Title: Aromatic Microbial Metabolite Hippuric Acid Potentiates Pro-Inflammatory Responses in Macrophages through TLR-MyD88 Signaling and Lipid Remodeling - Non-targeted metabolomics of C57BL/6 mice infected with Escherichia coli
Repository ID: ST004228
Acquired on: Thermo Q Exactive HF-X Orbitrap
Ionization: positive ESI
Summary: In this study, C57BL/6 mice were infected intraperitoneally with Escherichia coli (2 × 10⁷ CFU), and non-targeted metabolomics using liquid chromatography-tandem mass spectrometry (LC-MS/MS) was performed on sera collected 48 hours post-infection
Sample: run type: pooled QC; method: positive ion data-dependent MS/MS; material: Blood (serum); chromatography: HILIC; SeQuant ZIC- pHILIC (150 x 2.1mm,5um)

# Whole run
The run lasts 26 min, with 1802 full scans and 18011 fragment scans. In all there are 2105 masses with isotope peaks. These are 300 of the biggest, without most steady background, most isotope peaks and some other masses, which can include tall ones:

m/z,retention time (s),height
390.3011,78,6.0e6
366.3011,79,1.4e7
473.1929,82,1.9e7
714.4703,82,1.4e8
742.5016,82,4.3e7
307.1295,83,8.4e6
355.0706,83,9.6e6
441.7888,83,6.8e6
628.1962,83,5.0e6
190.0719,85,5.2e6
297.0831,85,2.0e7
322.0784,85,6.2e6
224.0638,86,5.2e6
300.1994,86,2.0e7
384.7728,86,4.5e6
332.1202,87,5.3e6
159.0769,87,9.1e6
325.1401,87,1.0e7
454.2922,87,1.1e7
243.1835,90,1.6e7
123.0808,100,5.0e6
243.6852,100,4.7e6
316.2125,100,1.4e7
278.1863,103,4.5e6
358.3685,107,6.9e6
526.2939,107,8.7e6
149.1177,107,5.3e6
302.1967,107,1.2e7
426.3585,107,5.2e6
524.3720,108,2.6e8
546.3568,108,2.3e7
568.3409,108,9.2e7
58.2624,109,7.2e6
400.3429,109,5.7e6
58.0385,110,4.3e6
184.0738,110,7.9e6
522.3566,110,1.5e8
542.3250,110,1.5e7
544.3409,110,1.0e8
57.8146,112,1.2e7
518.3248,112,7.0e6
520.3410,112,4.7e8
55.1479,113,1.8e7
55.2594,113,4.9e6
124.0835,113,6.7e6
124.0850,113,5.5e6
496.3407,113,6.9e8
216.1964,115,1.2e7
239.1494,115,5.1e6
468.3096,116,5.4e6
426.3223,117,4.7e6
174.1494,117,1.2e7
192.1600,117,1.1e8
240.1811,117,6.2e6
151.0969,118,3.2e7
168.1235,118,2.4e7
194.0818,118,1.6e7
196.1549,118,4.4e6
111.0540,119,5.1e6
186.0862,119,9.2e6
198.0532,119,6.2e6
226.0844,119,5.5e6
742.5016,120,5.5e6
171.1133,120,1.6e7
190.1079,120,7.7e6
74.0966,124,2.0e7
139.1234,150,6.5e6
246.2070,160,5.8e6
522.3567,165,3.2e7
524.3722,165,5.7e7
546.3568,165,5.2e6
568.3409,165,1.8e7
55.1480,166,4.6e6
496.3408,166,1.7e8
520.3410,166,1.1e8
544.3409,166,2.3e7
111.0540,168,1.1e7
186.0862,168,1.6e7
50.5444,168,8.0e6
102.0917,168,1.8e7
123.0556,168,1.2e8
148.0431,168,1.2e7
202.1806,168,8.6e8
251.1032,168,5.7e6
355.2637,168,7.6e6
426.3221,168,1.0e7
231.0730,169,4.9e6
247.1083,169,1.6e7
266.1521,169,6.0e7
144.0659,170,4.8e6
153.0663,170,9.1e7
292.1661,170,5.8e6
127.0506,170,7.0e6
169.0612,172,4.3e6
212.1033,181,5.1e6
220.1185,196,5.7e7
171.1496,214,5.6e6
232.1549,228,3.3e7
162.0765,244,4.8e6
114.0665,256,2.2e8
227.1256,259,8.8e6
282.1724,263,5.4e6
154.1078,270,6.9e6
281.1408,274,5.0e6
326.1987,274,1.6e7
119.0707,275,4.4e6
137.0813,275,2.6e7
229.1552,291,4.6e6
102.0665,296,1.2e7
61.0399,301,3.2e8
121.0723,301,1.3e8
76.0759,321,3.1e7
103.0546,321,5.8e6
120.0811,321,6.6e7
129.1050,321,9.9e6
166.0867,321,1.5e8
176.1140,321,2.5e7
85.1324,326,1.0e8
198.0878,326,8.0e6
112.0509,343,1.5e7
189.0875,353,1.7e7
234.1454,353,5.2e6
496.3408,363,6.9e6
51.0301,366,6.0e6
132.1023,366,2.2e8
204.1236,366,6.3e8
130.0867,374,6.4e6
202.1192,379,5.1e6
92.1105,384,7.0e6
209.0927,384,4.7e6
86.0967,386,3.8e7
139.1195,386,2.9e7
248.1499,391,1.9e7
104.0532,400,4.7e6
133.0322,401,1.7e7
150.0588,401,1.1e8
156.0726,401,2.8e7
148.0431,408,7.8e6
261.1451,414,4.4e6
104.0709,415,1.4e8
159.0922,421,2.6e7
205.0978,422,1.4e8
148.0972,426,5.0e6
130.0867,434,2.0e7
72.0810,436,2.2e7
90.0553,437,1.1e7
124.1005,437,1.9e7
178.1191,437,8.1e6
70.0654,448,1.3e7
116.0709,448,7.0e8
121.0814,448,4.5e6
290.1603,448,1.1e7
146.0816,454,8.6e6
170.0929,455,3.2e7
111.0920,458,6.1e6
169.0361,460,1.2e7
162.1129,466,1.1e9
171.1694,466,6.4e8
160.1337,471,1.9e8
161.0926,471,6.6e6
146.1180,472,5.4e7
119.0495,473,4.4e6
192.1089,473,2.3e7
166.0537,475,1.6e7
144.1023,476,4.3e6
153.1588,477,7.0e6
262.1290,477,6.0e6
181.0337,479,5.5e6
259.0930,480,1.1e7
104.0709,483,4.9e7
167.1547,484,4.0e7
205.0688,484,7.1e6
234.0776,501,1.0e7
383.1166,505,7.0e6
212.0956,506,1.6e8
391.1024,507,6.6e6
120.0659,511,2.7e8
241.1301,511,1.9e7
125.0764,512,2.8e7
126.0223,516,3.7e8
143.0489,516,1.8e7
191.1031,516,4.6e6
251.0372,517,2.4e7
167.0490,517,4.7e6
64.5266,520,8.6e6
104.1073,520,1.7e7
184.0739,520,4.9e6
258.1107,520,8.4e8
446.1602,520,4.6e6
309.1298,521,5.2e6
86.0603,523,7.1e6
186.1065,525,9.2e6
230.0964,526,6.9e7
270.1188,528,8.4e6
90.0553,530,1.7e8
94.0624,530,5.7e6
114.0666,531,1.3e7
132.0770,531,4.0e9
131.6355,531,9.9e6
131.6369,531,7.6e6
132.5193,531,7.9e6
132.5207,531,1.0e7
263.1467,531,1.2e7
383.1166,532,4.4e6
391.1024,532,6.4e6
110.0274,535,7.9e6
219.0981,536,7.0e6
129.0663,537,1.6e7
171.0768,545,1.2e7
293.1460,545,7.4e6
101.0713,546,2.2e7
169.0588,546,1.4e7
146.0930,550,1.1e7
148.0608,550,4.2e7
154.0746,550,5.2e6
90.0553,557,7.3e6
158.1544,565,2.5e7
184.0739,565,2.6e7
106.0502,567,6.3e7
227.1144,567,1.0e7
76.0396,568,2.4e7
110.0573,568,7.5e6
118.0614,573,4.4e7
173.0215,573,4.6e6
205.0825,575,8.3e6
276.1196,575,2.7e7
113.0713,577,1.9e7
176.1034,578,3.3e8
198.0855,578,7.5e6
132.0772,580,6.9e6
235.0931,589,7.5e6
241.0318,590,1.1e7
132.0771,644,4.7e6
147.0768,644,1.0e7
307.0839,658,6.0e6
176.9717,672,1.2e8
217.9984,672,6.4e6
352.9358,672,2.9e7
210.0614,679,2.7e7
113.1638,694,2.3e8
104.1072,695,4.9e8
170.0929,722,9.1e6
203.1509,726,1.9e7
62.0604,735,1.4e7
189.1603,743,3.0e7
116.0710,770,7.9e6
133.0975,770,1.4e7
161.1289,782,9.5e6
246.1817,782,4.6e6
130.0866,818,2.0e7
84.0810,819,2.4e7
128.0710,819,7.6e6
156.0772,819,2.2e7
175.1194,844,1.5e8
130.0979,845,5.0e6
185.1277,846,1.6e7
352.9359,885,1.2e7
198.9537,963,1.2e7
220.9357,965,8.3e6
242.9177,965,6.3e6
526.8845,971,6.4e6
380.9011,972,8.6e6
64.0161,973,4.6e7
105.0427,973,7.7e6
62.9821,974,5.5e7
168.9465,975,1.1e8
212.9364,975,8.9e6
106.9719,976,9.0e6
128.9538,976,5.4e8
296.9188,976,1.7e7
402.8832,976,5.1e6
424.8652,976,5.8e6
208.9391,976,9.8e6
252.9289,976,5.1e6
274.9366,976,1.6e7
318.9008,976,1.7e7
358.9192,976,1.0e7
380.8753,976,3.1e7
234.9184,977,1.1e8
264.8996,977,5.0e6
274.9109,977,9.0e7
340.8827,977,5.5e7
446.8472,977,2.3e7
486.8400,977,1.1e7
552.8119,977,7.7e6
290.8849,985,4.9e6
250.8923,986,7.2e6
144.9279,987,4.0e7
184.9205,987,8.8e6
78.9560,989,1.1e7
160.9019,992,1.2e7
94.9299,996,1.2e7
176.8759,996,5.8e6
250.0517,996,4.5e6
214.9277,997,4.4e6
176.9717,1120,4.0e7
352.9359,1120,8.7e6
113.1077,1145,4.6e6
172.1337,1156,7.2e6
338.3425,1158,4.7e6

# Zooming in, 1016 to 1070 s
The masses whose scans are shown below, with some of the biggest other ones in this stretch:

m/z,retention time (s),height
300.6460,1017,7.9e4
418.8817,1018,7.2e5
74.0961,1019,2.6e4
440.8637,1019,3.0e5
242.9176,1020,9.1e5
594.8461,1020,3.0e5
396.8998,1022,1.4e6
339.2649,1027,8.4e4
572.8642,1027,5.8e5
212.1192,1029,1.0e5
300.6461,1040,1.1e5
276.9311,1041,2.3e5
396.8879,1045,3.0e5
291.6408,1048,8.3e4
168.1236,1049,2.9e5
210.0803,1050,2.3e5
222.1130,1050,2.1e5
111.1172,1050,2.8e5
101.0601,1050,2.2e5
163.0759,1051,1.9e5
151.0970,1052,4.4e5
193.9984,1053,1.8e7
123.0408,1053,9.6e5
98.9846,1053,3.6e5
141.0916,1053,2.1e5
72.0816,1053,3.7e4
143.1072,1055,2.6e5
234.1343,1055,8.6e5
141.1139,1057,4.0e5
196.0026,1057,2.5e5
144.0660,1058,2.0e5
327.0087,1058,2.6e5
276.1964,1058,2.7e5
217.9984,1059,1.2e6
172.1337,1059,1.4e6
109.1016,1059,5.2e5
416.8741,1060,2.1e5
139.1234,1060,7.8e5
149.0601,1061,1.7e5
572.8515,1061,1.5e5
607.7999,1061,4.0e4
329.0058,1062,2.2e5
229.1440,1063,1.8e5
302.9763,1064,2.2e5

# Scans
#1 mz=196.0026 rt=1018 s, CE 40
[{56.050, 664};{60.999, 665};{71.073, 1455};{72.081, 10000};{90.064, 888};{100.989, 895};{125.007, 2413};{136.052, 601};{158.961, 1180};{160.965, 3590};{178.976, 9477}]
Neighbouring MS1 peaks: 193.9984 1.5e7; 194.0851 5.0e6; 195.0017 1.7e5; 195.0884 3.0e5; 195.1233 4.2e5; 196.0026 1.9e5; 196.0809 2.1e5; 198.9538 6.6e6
Reads as inorganic or metal-containing ion. The spectrum may be mixed.

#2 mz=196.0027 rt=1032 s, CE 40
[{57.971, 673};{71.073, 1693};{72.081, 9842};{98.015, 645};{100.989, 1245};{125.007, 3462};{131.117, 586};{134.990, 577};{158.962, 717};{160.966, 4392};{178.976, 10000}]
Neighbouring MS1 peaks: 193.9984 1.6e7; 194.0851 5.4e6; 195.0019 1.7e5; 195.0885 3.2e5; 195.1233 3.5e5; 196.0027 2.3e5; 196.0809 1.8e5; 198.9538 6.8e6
Reads as inorganic or metal-containing ion. The spectrum may be mixed.

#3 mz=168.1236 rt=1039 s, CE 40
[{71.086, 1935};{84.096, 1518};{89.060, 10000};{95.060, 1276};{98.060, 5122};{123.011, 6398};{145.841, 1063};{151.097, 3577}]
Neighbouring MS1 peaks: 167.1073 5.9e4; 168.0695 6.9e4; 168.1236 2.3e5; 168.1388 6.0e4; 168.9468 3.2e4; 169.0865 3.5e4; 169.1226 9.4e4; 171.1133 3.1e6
Ion formula C6H18NO4+; adduct and structure open. Class: Organooxygen compounds.
Peak formulas, by exact mass:
- 151.097 = C6H15O4+ loss of NH3
- 89.060 = C4H9O2+
- 71.086 = C5H11+

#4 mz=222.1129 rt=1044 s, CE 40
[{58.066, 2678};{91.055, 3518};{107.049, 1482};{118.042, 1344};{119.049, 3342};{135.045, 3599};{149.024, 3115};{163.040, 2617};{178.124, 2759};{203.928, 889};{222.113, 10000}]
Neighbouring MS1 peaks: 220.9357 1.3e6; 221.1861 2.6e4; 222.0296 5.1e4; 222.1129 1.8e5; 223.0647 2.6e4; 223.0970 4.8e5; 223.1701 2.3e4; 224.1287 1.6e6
Ion formula C12H16NO3+; adduct and structure open.
Peak formulas, by exact mass:
- 222.113 = precursor
- 178.124 = C11H16NO+ loss of CO2
- 163.040 = C9H7O3+ loss of C3H9N
- 149.024 = C8H5O3+ loss of C4H11N
- 135.045 = C8H7O2+ loss of C4H9NO
- 119.049 = C8H7O+ loss of C4H9NO2
- 118.042 = C8H6O+•
- 107.049 = C7H7O+ loss of C5H9NO2
- 91.055 = C7H7+ loss of C5H9NO3
- 58.066 = C3H8N+ loss of C9H8O3

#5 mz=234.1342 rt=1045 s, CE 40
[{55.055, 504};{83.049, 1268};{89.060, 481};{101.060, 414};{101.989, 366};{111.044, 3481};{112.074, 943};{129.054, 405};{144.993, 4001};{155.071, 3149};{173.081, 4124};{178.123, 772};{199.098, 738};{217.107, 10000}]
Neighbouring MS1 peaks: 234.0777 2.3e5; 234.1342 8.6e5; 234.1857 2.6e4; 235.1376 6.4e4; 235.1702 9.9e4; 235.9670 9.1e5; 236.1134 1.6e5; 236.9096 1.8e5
Ion formula C10H20NO5+; adduct and structure open.
Peak formulas, by exact mass:
- 217.107 = C10H17O5+ loss of NH3
- 199.098 = C10H15O4+ loss of H2O + NH3
- 173.081 = C8H13O4+ loss of C2H7NO
- 155.071 = C8H11O3+
- 129.054 = C6H9O3+ loss of C4H11NO2
- 111.044 = C6H7O2+
- 101.060 = C5H9O2+ loss of C5H11NO3
- 89.060 = C4H9O2+ loss of C6H11NO3
- 83.049 = C5H7O+ loss of C5H13NO4
- 55.055 = C4H7+ loss of C6H13NO5

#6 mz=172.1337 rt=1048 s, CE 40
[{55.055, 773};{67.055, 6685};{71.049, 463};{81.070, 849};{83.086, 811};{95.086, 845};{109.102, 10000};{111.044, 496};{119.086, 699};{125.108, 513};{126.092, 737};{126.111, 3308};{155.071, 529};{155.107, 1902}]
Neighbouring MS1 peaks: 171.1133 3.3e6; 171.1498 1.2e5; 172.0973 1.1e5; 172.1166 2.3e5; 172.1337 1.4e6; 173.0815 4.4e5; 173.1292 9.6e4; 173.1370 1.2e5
Ion formula C9H18NO2+; adduct and structure open.
Peak formulas, by exact mass:
- 155.107 = C9H15O2+ loss of NH3
- 119.086 = C9H11+ loss of 2 H2O + NH3
- 109.102 = C8H13+ loss of CH5NO2
- 95.086 = C7H11+ loss of C2H7NO2
- 83.086 = C6H11+ loss of C3H7NO2
- 81.070 = C6H9+ loss of C3H9NO2
- 71.049 = C4H7O+ loss of C5H11NO
- 67.055 = C5H7+ loss of C4H11NO2
- 55.055 = C4H7+ loss of C5H11NO2

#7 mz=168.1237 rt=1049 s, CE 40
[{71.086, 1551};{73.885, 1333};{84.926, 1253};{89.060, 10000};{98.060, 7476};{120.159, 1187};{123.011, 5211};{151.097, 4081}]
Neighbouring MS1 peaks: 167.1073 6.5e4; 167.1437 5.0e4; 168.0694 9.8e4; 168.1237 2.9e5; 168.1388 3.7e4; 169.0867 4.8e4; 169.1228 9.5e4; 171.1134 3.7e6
Ion formula C6H18NO4+; adduct and structure open.
Peak formulas, by exact mass:
- 151.097 = C6H15O4+ loss of NH3
- 89.060 = C4H9O2+
- 71.086 = C5H11+

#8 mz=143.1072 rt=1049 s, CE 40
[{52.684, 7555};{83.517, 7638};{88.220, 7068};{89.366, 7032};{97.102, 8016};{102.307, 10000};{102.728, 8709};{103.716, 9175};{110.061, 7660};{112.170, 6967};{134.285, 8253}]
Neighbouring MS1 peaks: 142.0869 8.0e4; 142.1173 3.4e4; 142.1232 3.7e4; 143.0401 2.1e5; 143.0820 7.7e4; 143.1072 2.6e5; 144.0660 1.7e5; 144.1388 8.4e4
Ion formula C8H15O2+; adduct and structure open. This scan alone may not settle the call. Some main peaks are unassigned, so the spectrum may be mixed. The spectrum may be mixed.

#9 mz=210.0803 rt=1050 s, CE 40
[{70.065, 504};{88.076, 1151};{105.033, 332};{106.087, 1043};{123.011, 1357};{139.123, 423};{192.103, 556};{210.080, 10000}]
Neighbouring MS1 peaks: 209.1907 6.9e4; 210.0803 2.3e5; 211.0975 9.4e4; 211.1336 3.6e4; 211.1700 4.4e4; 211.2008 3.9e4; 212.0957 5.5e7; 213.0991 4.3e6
Ion formula C7H16NO4S+; adduct and structure open.
Peak formulas, by exact mass:
- 210.080 = precursor
- 123.011 = C3H7O3S+ loss of C4H9NO
- 106.087 = C4H12NO2+ loss of C3H4O2S
- 105.033 = C7H5O+
- 88.076 = C4H10NO+ loss of C3H6O3S
- 70.065 = C4H8N+ loss of C3H8O4S
Structure candidates, most likely first:
- 3-[bis(2-hydroxyethyl)amino]propane-1-sulfonic acid, O=S(=O)(O)CCCN(CCO)CCO as [M+H-H2O]+ (0.19)
- 3[N-Morpholino]propane sulfonic acid, O=S(=O)(O)CCCN1CCOCC1 as [M+H]+ (0.04)
- something else (0.77)

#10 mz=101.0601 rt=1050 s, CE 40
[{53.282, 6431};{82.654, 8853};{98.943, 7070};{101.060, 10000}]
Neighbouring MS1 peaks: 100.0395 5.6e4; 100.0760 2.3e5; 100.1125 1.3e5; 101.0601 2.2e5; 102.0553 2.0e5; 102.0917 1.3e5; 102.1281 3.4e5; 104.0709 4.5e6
Ion formula C5H9O2+; adduct and structure open. This scan alone may not settle the call. Some main peaks are unassigned, so the spectrum may be mixed.

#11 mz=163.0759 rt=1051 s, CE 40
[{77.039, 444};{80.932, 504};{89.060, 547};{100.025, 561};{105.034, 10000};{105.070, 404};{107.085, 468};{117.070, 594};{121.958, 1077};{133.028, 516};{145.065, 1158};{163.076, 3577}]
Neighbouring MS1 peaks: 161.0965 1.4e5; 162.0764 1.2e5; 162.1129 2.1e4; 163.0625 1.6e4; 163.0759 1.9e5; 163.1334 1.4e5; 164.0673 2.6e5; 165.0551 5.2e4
Ion formula C10H11O2+; adduct and structure open.
Peak formulas, by exact mass:
- 163.076 = precursor
- 145.065 = C10H9O+ loss of H2O
- 133.028 = C8H5O2+ loss of C2H6
- 117.070 = C9H9+ loss of CH2O2
- 107.085 = C8H11+ loss of C2O2
- 105.070 = C8H9+ loss of C2H2O2
- 105.034 = C7H5O+ loss of C3H6O
- 77.039 = C6H5+ loss of C4H6O2

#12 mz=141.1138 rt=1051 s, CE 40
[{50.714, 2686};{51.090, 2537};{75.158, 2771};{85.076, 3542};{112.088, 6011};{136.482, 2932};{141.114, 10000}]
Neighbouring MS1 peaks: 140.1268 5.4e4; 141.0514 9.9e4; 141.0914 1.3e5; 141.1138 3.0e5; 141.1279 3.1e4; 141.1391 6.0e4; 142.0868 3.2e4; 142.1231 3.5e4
Likely Methenamine, C1N2CN3CN1CN(C2)C3 or a close isomer (C6H12N4, [M+H]+). The spectrum may be mixed.

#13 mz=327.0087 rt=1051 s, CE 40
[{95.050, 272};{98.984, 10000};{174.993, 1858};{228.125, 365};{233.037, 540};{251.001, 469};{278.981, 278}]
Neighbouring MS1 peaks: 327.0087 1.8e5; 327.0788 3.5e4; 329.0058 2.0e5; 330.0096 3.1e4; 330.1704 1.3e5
Ion formula probably C9H19Cl3O4P+.

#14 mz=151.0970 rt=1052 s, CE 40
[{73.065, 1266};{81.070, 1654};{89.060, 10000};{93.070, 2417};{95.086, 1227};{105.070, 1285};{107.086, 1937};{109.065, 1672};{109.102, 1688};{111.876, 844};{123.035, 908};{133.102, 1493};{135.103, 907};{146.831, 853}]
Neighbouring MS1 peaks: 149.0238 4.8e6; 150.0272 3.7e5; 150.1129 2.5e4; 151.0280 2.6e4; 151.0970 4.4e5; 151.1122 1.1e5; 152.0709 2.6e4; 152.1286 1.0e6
[M+H]+ of C6H14O4; a weak lead is Triethylene glycol, OCCOCCOCCO or something close to it.

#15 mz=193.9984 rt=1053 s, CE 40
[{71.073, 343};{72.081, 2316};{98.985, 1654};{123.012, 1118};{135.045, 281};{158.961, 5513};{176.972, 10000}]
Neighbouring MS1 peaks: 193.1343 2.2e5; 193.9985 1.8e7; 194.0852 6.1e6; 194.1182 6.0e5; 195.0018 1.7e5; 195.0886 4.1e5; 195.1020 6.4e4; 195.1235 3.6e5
[M+NH4]+ of CH6O6P2, probably Medronic acid, O=P(O)(O)CP(=O)(O)O.
Peak formulas, by exact mass:
- 176.972 = CH7O6P2+ loss of NH3
- 158.961 = CH5O5P2+ loss of H2O + NH3
Structure candidates for CH6O6P2 [M+NH4]+, most likely first:
- Medronic acid, O=P(O)(O)CP(=O)(O)O (0.80)
- something else (0.20)

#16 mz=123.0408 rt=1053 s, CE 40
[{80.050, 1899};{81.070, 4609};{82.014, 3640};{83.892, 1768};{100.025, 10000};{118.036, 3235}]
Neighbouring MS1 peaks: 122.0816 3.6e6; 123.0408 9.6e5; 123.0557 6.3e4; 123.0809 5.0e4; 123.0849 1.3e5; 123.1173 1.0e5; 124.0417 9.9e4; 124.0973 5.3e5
Probably not a sample metabolite as such: magnesium adduct ion, MgC4H7N2O+.

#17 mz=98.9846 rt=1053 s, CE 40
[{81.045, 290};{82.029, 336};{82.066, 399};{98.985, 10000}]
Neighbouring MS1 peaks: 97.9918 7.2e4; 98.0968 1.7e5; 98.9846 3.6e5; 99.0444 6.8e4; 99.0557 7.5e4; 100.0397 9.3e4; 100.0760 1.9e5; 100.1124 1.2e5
Ion formula probably H4O4P+. Possibly formed in the source.

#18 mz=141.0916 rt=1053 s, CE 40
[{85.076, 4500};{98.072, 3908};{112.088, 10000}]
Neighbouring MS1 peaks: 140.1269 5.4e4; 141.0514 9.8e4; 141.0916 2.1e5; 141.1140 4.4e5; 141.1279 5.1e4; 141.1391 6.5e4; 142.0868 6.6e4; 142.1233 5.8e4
C8H13O2+; most likely C8H12O2 as [M+H]+. No structure assigned. The spectrum may be mixed.

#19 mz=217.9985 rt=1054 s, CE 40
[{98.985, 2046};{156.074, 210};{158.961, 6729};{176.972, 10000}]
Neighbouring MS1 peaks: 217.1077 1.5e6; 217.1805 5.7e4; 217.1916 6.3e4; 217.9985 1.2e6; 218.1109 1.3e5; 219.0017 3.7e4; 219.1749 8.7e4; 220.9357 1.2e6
Ion formula probably C3H10NO6P2+.
Peak formulas, by exact mass:
- 176.972 = CH7O6P2+ loss of C2H3N
- 158.961 = CH5O5P2+ loss of C2H5NO

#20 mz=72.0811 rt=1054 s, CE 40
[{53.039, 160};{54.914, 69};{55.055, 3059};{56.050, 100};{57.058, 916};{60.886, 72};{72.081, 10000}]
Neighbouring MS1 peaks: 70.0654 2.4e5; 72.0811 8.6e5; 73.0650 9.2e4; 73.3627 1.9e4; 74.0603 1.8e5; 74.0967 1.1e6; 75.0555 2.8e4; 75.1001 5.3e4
Ion formula C4H10N+; adduct and structure open.
Peak formulas, by exact mass:
- 72.081 = precursor
- 55.055 = C4H7+ loss of NH3

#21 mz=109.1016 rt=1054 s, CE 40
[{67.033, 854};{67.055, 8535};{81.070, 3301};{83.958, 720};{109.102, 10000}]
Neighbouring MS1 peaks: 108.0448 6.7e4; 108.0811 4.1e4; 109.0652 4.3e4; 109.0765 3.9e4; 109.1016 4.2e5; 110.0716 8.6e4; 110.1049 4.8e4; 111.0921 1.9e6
Ion formula C8H13+; adduct and structure open.
Peak formulas, by exact mass:
- 109.102 = precursor
- 81.070 = C6H9+ loss of C2H4
- 67.055 = C5H7+ loss of C3H6
Structure candidates for C8H14O [M+H-H2O]+, most likely first:
- Cyclooctanone, O=C1CCCCCCC1 (0.06)
- something else (0.94)

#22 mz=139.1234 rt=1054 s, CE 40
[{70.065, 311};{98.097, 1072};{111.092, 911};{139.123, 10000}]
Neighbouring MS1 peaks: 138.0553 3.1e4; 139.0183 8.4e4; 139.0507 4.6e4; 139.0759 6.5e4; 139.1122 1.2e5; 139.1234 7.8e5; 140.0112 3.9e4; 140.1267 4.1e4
Ion formula C8H15N2+; adduct and structure open.
Peak formulas, by exact mass:
- 139.123 = precursor
- 111.092 = C6H11N2+ loss of C2H4
- 98.097 = C6H12N+ loss of C2H3N
- 70.065 = C4H8N+ loss of C4H7N

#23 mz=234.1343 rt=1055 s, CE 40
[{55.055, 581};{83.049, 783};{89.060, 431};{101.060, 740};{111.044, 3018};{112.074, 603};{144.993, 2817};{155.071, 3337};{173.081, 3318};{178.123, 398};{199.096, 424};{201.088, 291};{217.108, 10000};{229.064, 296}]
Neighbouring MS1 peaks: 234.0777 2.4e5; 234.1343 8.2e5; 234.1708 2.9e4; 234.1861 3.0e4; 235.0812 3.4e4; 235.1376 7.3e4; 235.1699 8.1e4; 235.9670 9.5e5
Ion formula C10H20NO5+; adduct and structure open.
Peak formulas, by exact mass:
- 217.108 = C10H17O5+ loss of NH3
- 173.081 = C8H13O4+ loss of C2H7NO
- 155.071 = C8H11O3+
- 111.044 = C6H7O2+
- 101.060 = C5H9O2+ loss of C5H11NO3
- 89.060 = C4H9O2+ loss of C6H11NO3
- 83.049 = C5H7O+ loss of C5H13NO4
- 55.055 = C4H7+ loss of C6H13NO5

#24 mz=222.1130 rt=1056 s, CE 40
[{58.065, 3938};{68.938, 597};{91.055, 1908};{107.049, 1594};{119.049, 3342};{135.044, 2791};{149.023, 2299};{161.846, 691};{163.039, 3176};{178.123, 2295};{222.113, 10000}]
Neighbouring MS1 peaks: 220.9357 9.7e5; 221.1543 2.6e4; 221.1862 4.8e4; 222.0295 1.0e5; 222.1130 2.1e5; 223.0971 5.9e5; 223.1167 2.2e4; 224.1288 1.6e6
C12H16NO3+; most likely C12H16NO3 as [M]+. No structure assigned.
Peak formulas, by exact mass:
- 222.113 = precursor
- 178.123 = C11H16NO+ loss of CO2
- 163.039 = C9H7O3+ loss of C3H9N
- 149.023 = C8H5O3+ loss of C4H11N
- 135.044 = C8H7O2+ loss of C4H9NO
- 119.049 = C8H7O+ loss of C4H9NO2
- 107.049 = C7H7O+ loss of C5H9NO2
- 91.055 = C7H7+ loss of C5H9NO3
- 58.065 = C3H8N+ loss of C9H8O3
Structure candidates for C12H16NO3 [M]+, most likely first:
- C[N+](C)(C)CC(=O)c1ccc(C(=O)O)cc1 (in silico) (0.20)
- something else (0.80)

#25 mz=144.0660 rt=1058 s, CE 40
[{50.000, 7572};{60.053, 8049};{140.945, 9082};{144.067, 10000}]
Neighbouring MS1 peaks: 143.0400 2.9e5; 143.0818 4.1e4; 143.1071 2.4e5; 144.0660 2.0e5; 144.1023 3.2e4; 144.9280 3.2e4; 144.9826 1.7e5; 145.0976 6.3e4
Ion formula probably C6H10NO3+.

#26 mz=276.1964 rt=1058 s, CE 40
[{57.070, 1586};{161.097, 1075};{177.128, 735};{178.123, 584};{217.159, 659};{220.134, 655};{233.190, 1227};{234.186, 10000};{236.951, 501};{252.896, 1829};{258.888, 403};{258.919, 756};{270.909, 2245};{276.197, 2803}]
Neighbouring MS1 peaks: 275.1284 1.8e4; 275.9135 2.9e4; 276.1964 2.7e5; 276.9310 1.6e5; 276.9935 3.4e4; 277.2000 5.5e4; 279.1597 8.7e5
Ion formula C17H26NO2+; adduct and structure open.
Peak formulas, by exact mass:
- 276.197 = precursor
- 234.186 = C15H24NO+ loss of C2H2O
- 233.190 = C16H25O+ loss of HNCO
- 220.134 = C13H18NO2+ loss of C4H8
- 217.159 = C15H21O+ loss of C2H5NO
- 178.123 = C11H16NO+ loss of C6H10O
- 177.128 = C12H17O+ loss of C5H9NO
- 161.097 = C11H13O+ loss of C6H13NO
- 57.070 = C4H9+
Structure candidates for C17H25NO2 [M+H]+, most likely first:
- CC(C)(C)c1cc(C2CC(=O)N2)cc(C(C)(C)C)c1O (in silico) (0.10)
- 3-(3,5-ditert-butyl-2-hydroxyphenyl)prop-2-enamide, CC(C)(C)c1cc(C=CC(N)=O)c(O)c(C(C)(C)C)c1 (0.03)
- something else (0.87)

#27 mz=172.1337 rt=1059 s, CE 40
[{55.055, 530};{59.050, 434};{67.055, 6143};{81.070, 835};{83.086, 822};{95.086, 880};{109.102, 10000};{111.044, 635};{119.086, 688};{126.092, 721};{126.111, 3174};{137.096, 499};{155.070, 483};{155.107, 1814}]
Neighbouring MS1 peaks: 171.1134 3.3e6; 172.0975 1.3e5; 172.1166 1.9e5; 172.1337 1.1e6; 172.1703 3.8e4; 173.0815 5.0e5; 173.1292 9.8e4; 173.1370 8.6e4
Ion formula C9H18NO2+; adduct and structure open.
Peak formulas, by exact mass:
- 155.107 = C9H15O2+ loss of NH3
- 137.096 = C9H13O+ loss of H2O + NH3
- 119.086 = C9H11+ loss of 2 H2O + NH3
- 109.102 = C8H13+ loss of CH5NO2
- 95.086 = C7H11+ loss of C2H7NO2
- 83.086 = C6H11+ loss of C3H7NO2
- 81.070 = C6H9+ loss of C3H9NO2
- 67.055 = C5H7+ loss of C4H11NO2
- 59.050 = C3H7O+ loss of C6H11NO
- 55.055 = C4H7+ loss of C5H11NO2

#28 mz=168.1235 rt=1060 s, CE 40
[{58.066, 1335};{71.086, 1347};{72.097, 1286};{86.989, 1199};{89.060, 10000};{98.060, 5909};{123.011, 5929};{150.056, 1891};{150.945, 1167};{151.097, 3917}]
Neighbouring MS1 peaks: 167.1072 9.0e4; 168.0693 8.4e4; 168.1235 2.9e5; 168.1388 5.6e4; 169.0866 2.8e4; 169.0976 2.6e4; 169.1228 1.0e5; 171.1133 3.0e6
Ion formula C6H18NO4+; adduct and structure open.
Peak formulas, by exact mass:
- 151.097 = C6H15O4+ loss of NH3
- 89.060 = C4H9O2+
- 71.086 = C5H11+

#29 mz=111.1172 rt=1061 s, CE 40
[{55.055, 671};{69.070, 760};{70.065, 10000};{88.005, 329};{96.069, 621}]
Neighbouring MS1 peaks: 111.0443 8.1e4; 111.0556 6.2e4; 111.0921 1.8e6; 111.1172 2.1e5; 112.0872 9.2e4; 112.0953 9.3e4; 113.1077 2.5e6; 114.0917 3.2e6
Low-mass fragments fit 69.070 C5H9+, 55.055 C4H7+. No formula scored well. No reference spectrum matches. The spectrum may be mixed.

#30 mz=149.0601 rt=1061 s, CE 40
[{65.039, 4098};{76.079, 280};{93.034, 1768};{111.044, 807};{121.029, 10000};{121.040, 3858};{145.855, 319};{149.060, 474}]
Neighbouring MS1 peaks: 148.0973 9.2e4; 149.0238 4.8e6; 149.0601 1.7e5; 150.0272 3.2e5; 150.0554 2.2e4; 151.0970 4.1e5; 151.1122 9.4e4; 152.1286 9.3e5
Ion formula C9H9O2+; adduct and structure open.
Peak formulas, by exact mass:
- 149.060 = precursor
- 121.029 = C7H5O2+ loss of C2H4
- 111.044 = C6H7O2+ loss of C3H2
- 93.034 = C6H5O+ loss of C3H4O
- 65.039 = C5H5+ loss of C4H4O2
Structure candidates for C9H10O3 [M+H-H2O]+, most likely first:
- Ethyl salicylate, CCOC(=O)c1ccccc1O (0.22)
- 2-Ethoxybenzoic acid, CCOc1ccccc1C(=O)O (0.03)
- something else (0.75)

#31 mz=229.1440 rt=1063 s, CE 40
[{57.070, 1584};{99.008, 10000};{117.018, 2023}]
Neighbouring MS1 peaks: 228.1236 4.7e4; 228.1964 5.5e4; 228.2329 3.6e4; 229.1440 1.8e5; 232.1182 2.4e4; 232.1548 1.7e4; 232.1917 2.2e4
C12H21O4+; most likely C12H20O4 as [M+H]+. No structure assigned. Class: Fatty Acyls.
Peak formulas, by exact mass:
- 117.018 = C4H5O4+ loss of C8H16
- 99.008 = C4H3O3+ loss of C8H18O
- 57.070 = C4H9+ loss of C8H12O4

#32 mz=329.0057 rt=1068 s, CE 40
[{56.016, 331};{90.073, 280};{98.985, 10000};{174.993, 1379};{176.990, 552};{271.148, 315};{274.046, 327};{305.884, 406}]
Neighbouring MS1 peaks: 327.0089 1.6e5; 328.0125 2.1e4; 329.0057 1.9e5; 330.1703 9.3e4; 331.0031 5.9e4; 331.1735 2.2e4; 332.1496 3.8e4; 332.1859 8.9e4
Ion formula C9H19Cl3O4P+; adduct and structure open. The selected precursor is its M+2 isotope peak.

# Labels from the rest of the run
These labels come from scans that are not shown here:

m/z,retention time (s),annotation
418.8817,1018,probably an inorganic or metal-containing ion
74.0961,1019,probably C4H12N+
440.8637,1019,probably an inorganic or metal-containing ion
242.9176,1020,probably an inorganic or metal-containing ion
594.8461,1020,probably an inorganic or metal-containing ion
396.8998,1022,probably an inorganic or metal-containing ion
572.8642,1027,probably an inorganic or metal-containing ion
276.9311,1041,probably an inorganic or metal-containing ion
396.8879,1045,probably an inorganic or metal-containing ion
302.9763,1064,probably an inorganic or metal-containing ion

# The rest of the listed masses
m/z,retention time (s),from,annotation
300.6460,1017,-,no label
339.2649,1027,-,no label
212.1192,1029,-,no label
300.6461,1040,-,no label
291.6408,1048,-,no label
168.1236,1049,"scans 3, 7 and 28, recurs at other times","C6H18NO4+ (perhaps background, or a peak's tail)"
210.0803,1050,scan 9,C7H16NO4S+
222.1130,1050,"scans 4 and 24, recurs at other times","probably C12H16NO3 [M]+ (perhaps background, or a peak's tail)"
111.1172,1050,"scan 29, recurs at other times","no label (perhaps background, or a peak's tail)"
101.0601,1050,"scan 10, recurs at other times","probably C5H9O2+ (the spectrum may be mixed) (perhaps background, or a peak's tail)"
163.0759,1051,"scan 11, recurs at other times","C10H11O2+ (perhaps background, or a peak's tail)"
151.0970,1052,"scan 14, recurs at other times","tentatively Triethylene glycol or an isomer, C6H14O4 [M+H]+, usually a lab contaminant (perhaps background, or a peak's tail)"
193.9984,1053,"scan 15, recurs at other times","likely Medronic acid, CH6O6P2 [M+NH4]+ (perhaps background, or a peak's tail)"
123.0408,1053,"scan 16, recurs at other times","probably a magnesium adduct ion (perhaps background, or a peak's tail)"
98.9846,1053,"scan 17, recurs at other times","tentatively H4O4P+ (perhaps background, or a peak's tail)"
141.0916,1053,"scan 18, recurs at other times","probably C8H12O2 [M+H]+ (the spectrum may be mixed) (perhaps background, or a peak's tail)"
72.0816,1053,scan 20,C4H10N+
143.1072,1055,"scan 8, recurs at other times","probably C8H15O2+ (the spectrum may be mixed) (perhaps background, or a peak's tail)"
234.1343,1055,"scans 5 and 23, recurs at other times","C10H20NO5+ (perhaps background, or a peak's tail)"
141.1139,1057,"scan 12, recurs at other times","likely Methenamine or an isomer, C6H12N4 [M+H]+ (the spectrum may be mixed), usually a lab contaminant (perhaps background, or a peak's tail)"
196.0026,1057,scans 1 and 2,probably an inorganic or metal-containing ion
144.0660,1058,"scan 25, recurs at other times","tentatively C6H10NO3+ (perhaps background, or a peak's tail)"
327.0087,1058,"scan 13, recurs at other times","tentatively C9H19Cl3O4P+ (perhaps background, or a peak's tail)"
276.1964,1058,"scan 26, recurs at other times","C17H26NO2+ (perhaps background, or a peak's tail)"
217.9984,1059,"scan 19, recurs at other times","tentatively C3H10NO6P2+ (perhaps background, or a peak's tail)"
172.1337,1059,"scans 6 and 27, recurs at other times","C9H18NO2+ (perhaps background, or a peak's tail)"
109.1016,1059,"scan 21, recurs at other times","C8H13+ (perhaps background, or a peak's tail)"
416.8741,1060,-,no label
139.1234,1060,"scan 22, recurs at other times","C8H15N2+ (perhaps background, or a peak's tail)"
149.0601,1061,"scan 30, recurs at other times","C9H9O2+ (perhaps background, or a peak's tail)"
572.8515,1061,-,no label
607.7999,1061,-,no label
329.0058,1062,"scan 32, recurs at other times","perhaps an isotope peak of C9H19Cl3O4P+ (perhaps background, or a peak's tail)"
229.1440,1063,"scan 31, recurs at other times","probably C12H20O4 [M+H]+ (perhaps background, or a peak's tail)"